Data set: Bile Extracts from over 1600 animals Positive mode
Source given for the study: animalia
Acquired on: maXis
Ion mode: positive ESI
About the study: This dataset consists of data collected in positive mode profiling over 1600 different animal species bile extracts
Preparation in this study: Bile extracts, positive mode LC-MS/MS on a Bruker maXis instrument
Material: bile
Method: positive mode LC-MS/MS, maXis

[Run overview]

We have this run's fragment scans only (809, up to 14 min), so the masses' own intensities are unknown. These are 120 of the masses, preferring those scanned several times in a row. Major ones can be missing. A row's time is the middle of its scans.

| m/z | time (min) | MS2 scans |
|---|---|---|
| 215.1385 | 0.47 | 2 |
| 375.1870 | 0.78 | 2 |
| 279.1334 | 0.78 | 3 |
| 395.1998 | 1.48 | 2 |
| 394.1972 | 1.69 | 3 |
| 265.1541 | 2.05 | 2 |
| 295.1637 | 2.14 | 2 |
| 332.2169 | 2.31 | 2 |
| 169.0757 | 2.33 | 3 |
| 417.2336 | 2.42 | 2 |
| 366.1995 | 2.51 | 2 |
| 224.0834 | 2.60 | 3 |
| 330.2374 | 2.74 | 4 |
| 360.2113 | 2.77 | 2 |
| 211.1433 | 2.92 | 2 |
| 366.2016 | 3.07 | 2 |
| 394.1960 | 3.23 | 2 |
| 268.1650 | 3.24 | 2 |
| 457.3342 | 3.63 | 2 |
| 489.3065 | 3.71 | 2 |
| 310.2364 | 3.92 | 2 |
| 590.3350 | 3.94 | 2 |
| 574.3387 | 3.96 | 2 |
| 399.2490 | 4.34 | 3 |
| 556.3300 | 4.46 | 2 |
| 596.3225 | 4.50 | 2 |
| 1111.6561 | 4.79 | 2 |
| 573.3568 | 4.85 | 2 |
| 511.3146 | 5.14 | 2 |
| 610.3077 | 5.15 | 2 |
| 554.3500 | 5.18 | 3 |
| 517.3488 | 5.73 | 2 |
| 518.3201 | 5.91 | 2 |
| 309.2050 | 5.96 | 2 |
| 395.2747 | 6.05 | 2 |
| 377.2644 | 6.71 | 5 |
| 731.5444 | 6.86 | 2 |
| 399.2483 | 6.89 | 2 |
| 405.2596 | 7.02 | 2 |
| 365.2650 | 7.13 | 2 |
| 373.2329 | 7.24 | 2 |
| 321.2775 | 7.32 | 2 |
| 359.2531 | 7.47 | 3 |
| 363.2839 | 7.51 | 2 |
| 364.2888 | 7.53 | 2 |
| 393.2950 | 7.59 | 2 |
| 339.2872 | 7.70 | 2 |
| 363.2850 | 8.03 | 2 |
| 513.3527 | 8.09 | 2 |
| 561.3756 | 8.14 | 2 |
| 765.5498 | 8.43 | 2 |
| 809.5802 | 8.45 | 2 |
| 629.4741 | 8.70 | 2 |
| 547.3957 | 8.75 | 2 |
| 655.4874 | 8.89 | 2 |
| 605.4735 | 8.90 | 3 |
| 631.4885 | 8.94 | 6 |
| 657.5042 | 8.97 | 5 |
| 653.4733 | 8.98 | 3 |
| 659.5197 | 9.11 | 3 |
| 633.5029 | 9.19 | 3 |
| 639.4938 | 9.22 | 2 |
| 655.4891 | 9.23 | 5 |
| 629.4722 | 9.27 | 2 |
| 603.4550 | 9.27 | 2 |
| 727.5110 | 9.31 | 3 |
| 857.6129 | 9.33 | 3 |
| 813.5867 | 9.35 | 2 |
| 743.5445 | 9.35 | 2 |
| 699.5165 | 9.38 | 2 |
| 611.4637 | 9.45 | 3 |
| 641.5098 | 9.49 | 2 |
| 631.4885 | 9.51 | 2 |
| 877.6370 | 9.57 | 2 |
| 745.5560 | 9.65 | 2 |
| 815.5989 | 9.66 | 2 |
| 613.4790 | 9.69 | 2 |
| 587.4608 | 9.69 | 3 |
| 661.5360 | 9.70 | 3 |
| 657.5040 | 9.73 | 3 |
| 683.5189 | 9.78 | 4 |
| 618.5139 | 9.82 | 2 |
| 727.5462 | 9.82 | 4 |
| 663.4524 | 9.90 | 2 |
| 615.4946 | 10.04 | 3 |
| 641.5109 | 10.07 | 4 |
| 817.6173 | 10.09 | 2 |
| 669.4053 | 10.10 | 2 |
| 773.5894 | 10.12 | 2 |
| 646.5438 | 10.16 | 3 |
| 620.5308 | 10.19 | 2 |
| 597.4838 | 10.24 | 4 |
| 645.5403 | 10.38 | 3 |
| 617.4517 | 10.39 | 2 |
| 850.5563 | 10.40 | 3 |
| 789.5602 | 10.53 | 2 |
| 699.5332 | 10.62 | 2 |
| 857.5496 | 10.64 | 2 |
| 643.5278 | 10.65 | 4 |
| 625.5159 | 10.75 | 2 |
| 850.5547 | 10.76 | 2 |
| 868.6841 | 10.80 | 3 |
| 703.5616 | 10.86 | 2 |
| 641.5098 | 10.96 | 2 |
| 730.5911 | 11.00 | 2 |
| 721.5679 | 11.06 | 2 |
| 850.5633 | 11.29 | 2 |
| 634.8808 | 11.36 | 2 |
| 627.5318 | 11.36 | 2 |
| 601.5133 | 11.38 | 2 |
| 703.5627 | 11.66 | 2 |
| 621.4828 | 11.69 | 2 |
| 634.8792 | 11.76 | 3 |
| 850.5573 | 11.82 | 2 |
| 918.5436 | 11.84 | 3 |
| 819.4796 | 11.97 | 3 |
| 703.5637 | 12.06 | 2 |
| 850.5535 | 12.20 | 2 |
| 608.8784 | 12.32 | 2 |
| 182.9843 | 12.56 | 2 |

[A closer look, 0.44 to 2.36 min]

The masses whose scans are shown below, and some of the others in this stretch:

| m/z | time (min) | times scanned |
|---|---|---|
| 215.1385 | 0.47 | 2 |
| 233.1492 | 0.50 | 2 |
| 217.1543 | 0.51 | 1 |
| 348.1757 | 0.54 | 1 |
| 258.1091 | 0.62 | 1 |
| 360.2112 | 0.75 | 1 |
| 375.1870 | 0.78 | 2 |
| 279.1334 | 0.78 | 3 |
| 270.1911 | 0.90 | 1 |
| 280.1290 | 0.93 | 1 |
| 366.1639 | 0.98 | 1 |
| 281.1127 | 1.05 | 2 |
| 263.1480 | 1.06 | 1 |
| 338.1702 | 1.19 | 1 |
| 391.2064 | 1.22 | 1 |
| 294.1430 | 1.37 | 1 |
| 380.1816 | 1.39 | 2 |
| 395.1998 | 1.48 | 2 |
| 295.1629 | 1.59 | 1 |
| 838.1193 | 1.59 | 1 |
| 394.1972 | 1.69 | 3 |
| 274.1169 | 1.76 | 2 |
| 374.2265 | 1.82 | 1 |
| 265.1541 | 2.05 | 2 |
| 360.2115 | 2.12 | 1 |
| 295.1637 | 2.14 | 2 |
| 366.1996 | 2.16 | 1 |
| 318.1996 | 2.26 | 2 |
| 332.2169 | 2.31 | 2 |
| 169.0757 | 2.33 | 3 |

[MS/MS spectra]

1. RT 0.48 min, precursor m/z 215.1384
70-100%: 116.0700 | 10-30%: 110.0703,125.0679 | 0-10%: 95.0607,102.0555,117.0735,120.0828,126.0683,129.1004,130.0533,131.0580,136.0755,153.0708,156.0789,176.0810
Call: Ion C10H19N2O3+, likely [M+H]+ of C10H18N2O3; structure open. This scan alone may not settle the call.
Peak assignments:
- 95.0607: C5H7N2+ loss of C5H12O3
- 102.0555: C4H8NO2+ loss of C6H11NO
- 116.0700: C5H10NO2+ loss of C5H9NO
- 136.0755: C8H10NO+

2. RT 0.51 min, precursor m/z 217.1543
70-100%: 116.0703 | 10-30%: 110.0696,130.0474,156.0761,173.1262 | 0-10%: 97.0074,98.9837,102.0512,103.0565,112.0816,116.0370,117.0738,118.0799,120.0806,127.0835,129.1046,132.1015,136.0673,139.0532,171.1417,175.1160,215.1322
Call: Ion formula probably C10H21N2O3+.
Peak assignments:
- 116.0703: C5H10NO2+ loss of C5H11NO
- 120.0806: C8H10N+
- 132.1015: C6H14NO2+ loss of C4H7NO

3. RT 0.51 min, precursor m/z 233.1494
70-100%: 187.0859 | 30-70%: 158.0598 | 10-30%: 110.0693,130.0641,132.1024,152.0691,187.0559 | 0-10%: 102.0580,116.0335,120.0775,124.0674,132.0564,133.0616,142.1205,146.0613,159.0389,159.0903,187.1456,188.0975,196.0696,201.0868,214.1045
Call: Low-mass fragments fit 132.1024 C6H14NO2+, 116.0335 C4H6NO3+. No confident formula. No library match.

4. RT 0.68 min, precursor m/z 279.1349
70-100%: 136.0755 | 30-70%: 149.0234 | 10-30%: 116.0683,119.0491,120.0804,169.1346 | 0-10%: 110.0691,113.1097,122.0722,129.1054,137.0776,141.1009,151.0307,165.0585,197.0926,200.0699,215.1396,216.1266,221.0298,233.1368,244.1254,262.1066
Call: Tentatively tyrosyl-proline, NC(Cc1ccc(O)cc1)C(=O)N1CCCC1C(=O)O or a related isomer (C14H18N2O4, [M+H]+). This scan alone may not settle the call.
Peak assignments:
- 119.0491: C8H7O+ loss of C6H12N2O3
- 120.0804: C8H10N+ loss of C6H9NO4
- 136.0755: C8H10NO+ loss of C6H9NO3
- 141.1009: C7H13N2O+ loss of C7H6O3
- 149.0234: C8H5O3+ loss of C6H14N2O
- 197.0926: C9H13N2O3+ loss of C5H6O
- 200.0699: C12H10NO2+
- 262.1066: C14H16NO4+ loss of NH3
Ranked candidates for C14H18N2O4 [M+H]+:
- tyrosyl-proline, NC(Cc1ccc(O)cc1)C(=O)N1CCCC1C(=O)O: 0.43
- other: 0.57

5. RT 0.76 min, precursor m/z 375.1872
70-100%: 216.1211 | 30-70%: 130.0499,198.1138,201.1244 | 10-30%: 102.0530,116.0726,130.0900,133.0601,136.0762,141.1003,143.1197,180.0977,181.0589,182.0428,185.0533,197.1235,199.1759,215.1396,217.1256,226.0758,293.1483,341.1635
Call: Low-mass fragments fit 136.0762 C8H10NO+, 130.0499 C5H8NO3+. Often a marker: 136.0762 (tyrosine immonium); isomers are possible. No confident formula. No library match.

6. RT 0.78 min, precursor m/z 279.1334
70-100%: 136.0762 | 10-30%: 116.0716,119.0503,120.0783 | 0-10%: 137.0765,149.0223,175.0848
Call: Formula C14H18N2O4, ion [M+H]+. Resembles tyrosyl-proline (NC(Cc1ccc(O)cc1)C(=O)N1CCCC1C(=O)O) but not peak for peak; possibly an isomer.
Peak assignments:
- 136.0762: C8H10NO+ loss of C6H9NO3
- 149.0223: C8H5O3+ loss of C6H14N2O

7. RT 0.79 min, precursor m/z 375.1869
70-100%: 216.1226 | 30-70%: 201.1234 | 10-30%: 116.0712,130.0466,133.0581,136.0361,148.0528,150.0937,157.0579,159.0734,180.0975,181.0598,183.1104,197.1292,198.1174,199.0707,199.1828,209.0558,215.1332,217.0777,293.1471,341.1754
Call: Low-mass fragments fit 116.0712 C5H10NO2+. No confident formula. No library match.

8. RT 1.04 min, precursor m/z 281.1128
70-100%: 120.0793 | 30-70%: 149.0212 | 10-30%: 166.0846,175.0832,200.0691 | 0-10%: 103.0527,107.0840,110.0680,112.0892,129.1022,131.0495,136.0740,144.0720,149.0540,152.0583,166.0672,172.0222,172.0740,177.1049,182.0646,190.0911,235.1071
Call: [M+H]+ of C13H16N2O5; probably Asp-Phe, NC(CC(=O)O)C(=O)NC(Cc1ccccc1)C(=O)O or a near isomer. Likely class: Carboxylic acids and derivatives.
Peak assignments:
- 103.0527: C8H7+ loss of C5H10N2O5
- 107.0840: C8H11+ loss of C5H6N2O5
- 120.0793: C8H10N+ loss of C5H7NO5
- 129.1022: C6H13N2O+ loss of C7H4O4
- 131.0495: C9H7O+ loss of C4H10N2O4
- 136.0740: C8H10NO+ loss of C5H7NO4
- 149.0540: C4H9N2O4+ loss of C9H8O
- 166.0846: C9H12NO2+ loss of C4H5NO3
- 172.0222: C6H6NO5+ loss of C7H11N
- 172.0740: C11H10NO+ loss of C2H7NO4
- 200.0691: C12H10NO2+
- 235.1071: C12H15N2O3+ loss of CH2O2

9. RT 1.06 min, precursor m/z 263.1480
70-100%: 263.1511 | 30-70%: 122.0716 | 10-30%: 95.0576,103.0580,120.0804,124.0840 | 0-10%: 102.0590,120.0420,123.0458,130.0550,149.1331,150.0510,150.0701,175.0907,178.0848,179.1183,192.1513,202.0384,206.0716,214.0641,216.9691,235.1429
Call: Low-mass fragments fit 149.1331 C11H17+, 120.0804 C8H10N+. Often a marker: 120.0804 (phenylalanine immonium); isomers are possible. No confident formula. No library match.

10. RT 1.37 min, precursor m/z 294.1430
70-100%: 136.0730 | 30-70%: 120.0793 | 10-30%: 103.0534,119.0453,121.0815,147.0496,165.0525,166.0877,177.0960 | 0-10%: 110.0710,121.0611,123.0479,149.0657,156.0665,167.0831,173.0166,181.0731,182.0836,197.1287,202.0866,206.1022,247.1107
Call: Ion formula probably C14H20N3O4+. This scan alone may not settle the call.
Peak assignments:
- 103.0534: C8H7+ loss of C6H13N3O4
- 110.0710: C5H8N3+ loss of C9H12O4
- 119.0453: C3H7N2O3+ loss of C11H13NO
- 120.0793: C8H10N+ loss of C6H10N2O4
- 121.0611: C3H9N2O3+ loss of C11H11NO
- 197.1287: C10H17N2O2+ loss of C4H3NO2
- 202.0866: C12H12NO2+ loss of C2H8N2O2

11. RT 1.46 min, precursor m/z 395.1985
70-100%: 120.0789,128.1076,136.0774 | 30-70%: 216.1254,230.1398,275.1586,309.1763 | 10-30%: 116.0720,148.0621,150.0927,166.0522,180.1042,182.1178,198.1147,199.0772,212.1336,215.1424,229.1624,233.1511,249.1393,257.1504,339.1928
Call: Precursor loses C6H10O4 to 249.1393. Low-mass fragments fit 128.1076 C7H14NO+. Candidate ion formulas, none certain: C20H31N2O4S+, score 0.16. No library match.

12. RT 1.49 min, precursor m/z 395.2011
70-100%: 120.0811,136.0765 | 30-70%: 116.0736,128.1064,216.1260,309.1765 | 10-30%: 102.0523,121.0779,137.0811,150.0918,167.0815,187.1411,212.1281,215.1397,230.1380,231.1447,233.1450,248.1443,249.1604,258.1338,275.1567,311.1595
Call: Precursor loses C6H12O6 to 215.1397. Low-mass fragments fit 150.0918 C9H12NO+, 136.0765 C8H10NO+, 120.0811 C8H10N+. Often a marker: 136.0765 (tyrosine immonium), 120.0811 (phenylalanine immonium); isomers are possible. No confident formula. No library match.

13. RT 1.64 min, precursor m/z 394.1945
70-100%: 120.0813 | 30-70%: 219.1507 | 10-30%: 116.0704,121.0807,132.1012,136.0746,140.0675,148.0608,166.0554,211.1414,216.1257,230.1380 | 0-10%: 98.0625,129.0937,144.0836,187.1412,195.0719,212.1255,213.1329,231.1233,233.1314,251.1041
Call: Low-mass fragments fit 120.0813 C8H10N+, 116.0704 C5H10NO2+. Often a marker: 120.0813 (phenylalanine immonium); isomers are possible. No confident formula. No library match.

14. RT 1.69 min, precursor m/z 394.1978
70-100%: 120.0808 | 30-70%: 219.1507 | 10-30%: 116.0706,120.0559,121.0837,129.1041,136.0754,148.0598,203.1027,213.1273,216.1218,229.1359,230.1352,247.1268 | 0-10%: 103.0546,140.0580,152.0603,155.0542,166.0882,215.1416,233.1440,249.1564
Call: Ion formula probably C19H28N3O6+.
Peak assignments:
- 103.0546: C8H7+
- 116.0706: C5H10NO2+
- 120.0559: C6H6N3+
- 120.0808: C8H10N+
- 136.0754: C8H10NO+
- 148.0598: C5H10NO4+
- 155.0542: C4H11O6+
- 203.1027: C8H15N2O4+ loss of C11H13NO2
- 213.1273: C15H17O+ loss of C4H11N3O5
- 215.1416: C15H19O+ loss of C4H9N3O5
- 216.1218: C10H18NO4+ loss of C9H10N2O2
- 247.1268: C10H19N2O5+ loss of C9H9NO

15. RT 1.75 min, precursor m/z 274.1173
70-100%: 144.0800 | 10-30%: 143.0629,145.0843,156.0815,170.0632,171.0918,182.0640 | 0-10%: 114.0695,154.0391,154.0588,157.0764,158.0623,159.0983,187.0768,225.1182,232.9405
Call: Ion formula probably C14H16N3O3+.
Peak assignments:
- 144.0800: C10H10N+ loss of C4H6N2O3
- 156.0815: C11H10N+ loss of C3H6N2O3
- 157.0764: C10H9N2+ loss of C4H7NO3
- 171.0918: C11H11N2+ loss of C3H5NO3

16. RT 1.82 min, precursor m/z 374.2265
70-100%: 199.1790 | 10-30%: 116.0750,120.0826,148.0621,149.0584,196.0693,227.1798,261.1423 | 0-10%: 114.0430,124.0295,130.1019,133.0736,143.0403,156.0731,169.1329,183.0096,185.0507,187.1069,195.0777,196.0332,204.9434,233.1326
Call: Ion C17H32N3O6+, likely [M+H]+ of C17H31N3O6; structure open.
Peak assignments:
- 149.0584: C9H9O2+
- 169.1329: C9H17N2O+
- 187.1069: C8H15N2O3+ loss of C9H17NO3
- 196.0332: C7H6N3O4+
- 199.1790: C11H23N2O+ loss of C6H9NO5
- 261.1423: C11H21N2O5+ loss of C6H11NO
Ranked candidates for C17H31N3O6 [M+H]+:
- Leu-Leu-Glu, CC(C)CC(N)C(=O)NC(CC(C)C)C(=O)NC(CCC(=O)O)C(=O)O: 0.10
- Ile-Leu-Glu, CCC(C)C(N)C(=O)NC(CC(C)C)C(=O)NC(CCC(=O)O)C(=O)O: 0.05
- Ile-Ile-Glu, CCC(C)C(N)C(=O)NC(C(=O)NC(CCC(=O)O)C(=O)O)C(C)CC: 0.04
- other: 0.81

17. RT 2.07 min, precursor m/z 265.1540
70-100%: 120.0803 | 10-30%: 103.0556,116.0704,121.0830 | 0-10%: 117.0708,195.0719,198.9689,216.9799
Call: Ion C14H21N2O3+, likely [M+H]+ of C14H20N2O3; structure open. This scan alone may not settle the call.
Peak assignments:
- 116.0704: C5H10NO2+ loss of C9H11NO
- 120.0803: C8H10N+ loss of C6H11NO3
Ranked candidates for C14H20N2O3 [M+H]+:
- 2-(butylcarbamoylamino)-3-phenylpropanoic acid, CCCCNC(=O)NC(Cc1ccccc1)C(=O)O: 0.09
- Phenylalanylvaline, CC(C)C(NC(=O)C(N)Cc1ccccc1)C(=O)O: 0.09
- other: 0.82

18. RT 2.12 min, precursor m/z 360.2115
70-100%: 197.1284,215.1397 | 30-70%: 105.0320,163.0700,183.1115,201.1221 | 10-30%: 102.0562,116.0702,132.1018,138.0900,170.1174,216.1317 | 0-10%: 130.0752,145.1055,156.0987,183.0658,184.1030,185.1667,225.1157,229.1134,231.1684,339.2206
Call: Ion formula probably C16H30N3O6+.
Peak assignments:
- 116.0702: C5H10NO2+
- 132.1018: C6H14NO2+
- 138.0900: C8H12NO+
- 163.0700: C5H11N2O4+ loss of C11H19NO2
- 170.1174: C9H16NO2+ loss of C7H14N2O4
- 183.0658: C9H11O4+ loss of C7H19N3O2
- 183.1115: C9H15N2O2+ loss of C7H15NO4
- 197.1284: C10H17N2O2+ loss of C6H13NO4
- 201.1221: C9H17N2O3+ loss of C7H13NO3
- 215.1397: C10H19N2O3+ loss of C6H11NO3
- 216.1317: C9H18N3O3+ loss of C7H12O3
- 231.1684: C11H23N2O3+ loss of C5H7NO3
Ranked candidates for C16H29N3O6 [M+H]+:
- Leu-Glu-Val, CC(C)CC(N)C(=O)NC(CCC(=O)O)C(=O)NC(C(=O)O)C(C)C: 0.04
- Ile-Glu-Val, CCC(C)C(N)C(=O)NC(CCC(=O)O)C(=O)NC(C(=O)O)C(C)C: 0.04
- Glu-Ile-Val, CCC(C)C(NC(=O)C(N)CCC(=O)O)C(=O)NC(C(=O)O)C(C)C: 0.03
- Val-Glu-Ile, CCC(C)C(NC(=O)C(CCC(=O)O)NC(=O)C(N)C(C)C)C(=O)O: 0.03
- other: 0.86

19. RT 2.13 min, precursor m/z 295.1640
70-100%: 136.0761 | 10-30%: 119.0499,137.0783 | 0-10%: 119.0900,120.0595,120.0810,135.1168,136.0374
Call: Tentatively H-Tyr-Ile-OH, CCC(C)C(NC(=O)C(N)Cc1ccc(O)cc1)C(=O)O or a related isomer (C15H22N2O4, [M+H]+). This scan alone may not settle the call.
Peak assignments:
- 119.0499: C8H7O+ loss of C7H16N2O3
- 120.0810: C8H10N+ loss of C7H13NO4
- 135.1168: C10H15+ loss of C5H8N2O4
- 136.0761: C8H10NO+ loss of C7H13NO3
Ranked candidates for C15H22N2O4 [M+H]+:
- H-Tyr-Ile-OH, CCC(C)C(NC(=O)C(N)Cc1ccc(O)cc1)C(=O)O: 0.09
- H-Tyr-Leu-OH, CC(C)CC(NC(=O)C(N)Cc1ccc(O)cc1)C(=O)O: 0.06
- other: 0.85

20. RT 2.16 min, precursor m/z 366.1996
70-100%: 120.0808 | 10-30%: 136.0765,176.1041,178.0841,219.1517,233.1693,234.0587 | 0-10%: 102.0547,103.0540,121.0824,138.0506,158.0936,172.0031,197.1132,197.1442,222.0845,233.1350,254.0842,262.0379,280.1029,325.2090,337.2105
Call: Low-mass fragments fit 120.0808 C8H10N+, 103.0540 C8H7+, 102.0547 C4H8NO2+. Often a marker: 120.0808 (phenylalanine immonium); isomers are possible. No confident formula. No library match.

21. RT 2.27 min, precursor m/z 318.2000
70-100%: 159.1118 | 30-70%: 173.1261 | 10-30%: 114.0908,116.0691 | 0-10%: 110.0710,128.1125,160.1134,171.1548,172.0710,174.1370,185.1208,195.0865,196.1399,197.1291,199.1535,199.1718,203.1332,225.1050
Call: Ion formula probably C14H28N3O5+. Likely class: Carboxylic acids and derivatives.
Peak assignments:
- 110.0710: C5H8N3+
- 114.0908: C6H12NO+
- 116.0691: C5H10NO2+
- 159.1118: C7H15N2O2+ loss of C7H13NO3
- 172.0710: C6H10N3O3+ loss of C8H18O2
- 197.1291: C10H17N2O2+ loss of C4H11NO3
Ranked candidates for C14H27N3O5 [M+H]+:
- Val-Ser-Ile, CCC(C)C(NC(=O)C(CO)NC(=O)C(N)C(C)C)C(=O)O: 0.14
- Ser-Val-Leu, CC(C)CC(NC(=O)C(NC(=O)C(N)CO)C(C)C)C(=O)O: 0.05
- other: 0.81

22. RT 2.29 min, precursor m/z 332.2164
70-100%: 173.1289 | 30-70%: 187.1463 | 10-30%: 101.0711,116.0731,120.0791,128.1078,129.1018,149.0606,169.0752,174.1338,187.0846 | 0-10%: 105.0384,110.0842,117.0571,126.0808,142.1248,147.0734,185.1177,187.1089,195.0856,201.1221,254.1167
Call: Ion C15H30N3O5+, likely [M+H]+ of C15H29N3O5; structure open. This scan alone may not settle the call.
Peak assignments:
- 101.0711: C4H9N2O+
- 120.0791: C8H10N+
- 129.1018: C6H13N2O+
- 169.0752: C11H9N2+
- 173.1289: C8H17N2O2+ loss of C7H13NO3
- 185.1177: C10H17O3+ loss of C5H13N3O2
- 187.1463: C14H19+
- 201.1221: C9H17N2O3+ loss of C6H13NO2
Ranked candidates for C15H29N3O5 [M+H]+:
- Thr-Val-Ile, CCC(C)C(NC(=O)C(NC(=O)C(N)C(C)O)C(C)C)C(=O)O: 0.15
- Thr-Val-Leu, CC(C)CC(NC(=O)C(NC(=O)C(N)C(C)O)C(C)C)C(=O)O: 0.14
- other: 0.71

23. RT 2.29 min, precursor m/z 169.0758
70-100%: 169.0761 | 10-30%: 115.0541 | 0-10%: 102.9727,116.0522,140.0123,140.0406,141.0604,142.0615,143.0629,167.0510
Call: Tentatively Norharman, c1ccc2c(c1)[nH]c1cnccc12 (C11H8N2, [M+H]+). This scan alone may not settle the call.
Peak assignments:
- 115.0541: C9H7+ loss of C2H2N2
- 169.0761: precursor
Ranked candidates for C11H8N2 [M+H]+:
- Norharman, c1ccc2c(c1)[nH]c1cnccc12: 0.51
- 5-Carboline, c1ccc2c(c1)[nH]c1ccncc12: 0.04
- other: 0.45

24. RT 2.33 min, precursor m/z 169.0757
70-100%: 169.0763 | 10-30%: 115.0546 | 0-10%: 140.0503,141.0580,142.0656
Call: Tentatively Norharman, c1ccc2c(c1)[nH]c1cnccc12 (C11H8N2, [M+H]+).
Peak assignments:
- 115.0546: C9H7+ loss of C2H2N2
- 142.0656: C10H8N+ loss of HCN
- 169.0763: precursor
Ranked candidates for C11H8N2 [M+H]+:
- Norharman, c1ccc2c(c1)[nH]c1cnccc12: 0.53
- 5-Carboline, c1ccc2c(c1)[nH]c1ccncc12: 0.04
- other: 0.43

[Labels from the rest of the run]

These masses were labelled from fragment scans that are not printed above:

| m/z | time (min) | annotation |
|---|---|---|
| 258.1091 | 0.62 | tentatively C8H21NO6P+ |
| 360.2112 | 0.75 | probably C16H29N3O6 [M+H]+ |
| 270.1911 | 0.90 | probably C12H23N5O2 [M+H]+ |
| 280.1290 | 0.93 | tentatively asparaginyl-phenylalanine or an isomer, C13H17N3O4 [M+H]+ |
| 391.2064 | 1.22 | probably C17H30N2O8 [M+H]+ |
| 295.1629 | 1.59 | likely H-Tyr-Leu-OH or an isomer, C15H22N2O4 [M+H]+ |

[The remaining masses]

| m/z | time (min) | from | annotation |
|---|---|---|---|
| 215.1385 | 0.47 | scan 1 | probably C10H18N2O3 [M+H]+ |
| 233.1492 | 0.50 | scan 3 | unassigned |
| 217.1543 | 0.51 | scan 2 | tentatively C10H21N2O3+ |
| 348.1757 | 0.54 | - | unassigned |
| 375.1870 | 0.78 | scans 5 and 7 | unassigned |
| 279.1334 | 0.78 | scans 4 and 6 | tentatively tyrosyl-proline or an isomer, C14H18N2O4 [M+H]+ |
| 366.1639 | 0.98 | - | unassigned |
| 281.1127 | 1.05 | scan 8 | likely Asp-Phe or an isomer, C13H16N2O5 [M+H]+ |
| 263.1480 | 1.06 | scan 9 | unassigned |
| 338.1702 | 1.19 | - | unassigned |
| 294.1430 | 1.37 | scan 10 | tentatively C14H20N3O4+ |
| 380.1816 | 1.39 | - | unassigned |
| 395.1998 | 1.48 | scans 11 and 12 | unassigned |
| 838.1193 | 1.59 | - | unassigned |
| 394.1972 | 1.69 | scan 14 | tentatively C19H28N3O6+ |
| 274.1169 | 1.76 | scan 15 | tentatively C14H16N3O3+ |
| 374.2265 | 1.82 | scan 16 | probably C17H31N3O6 [M+H]+ |
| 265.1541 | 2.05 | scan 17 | probably C14H20N2O3 [M+H]+ |
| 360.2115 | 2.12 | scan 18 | tentatively C16H30N3O6+ |
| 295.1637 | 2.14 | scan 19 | tentatively H-Tyr-Ile-OH or an isomer, C15H22N2O4 [M+H]+ |
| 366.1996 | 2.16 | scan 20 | unassigned |
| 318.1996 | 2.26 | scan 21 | tentatively C14H28N3O5+ |
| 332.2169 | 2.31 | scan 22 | probably C15H29N3O5 [M+H]+ |
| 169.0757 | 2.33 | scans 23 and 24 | tentatively Norharman, C11H8N2 [M+H]+ |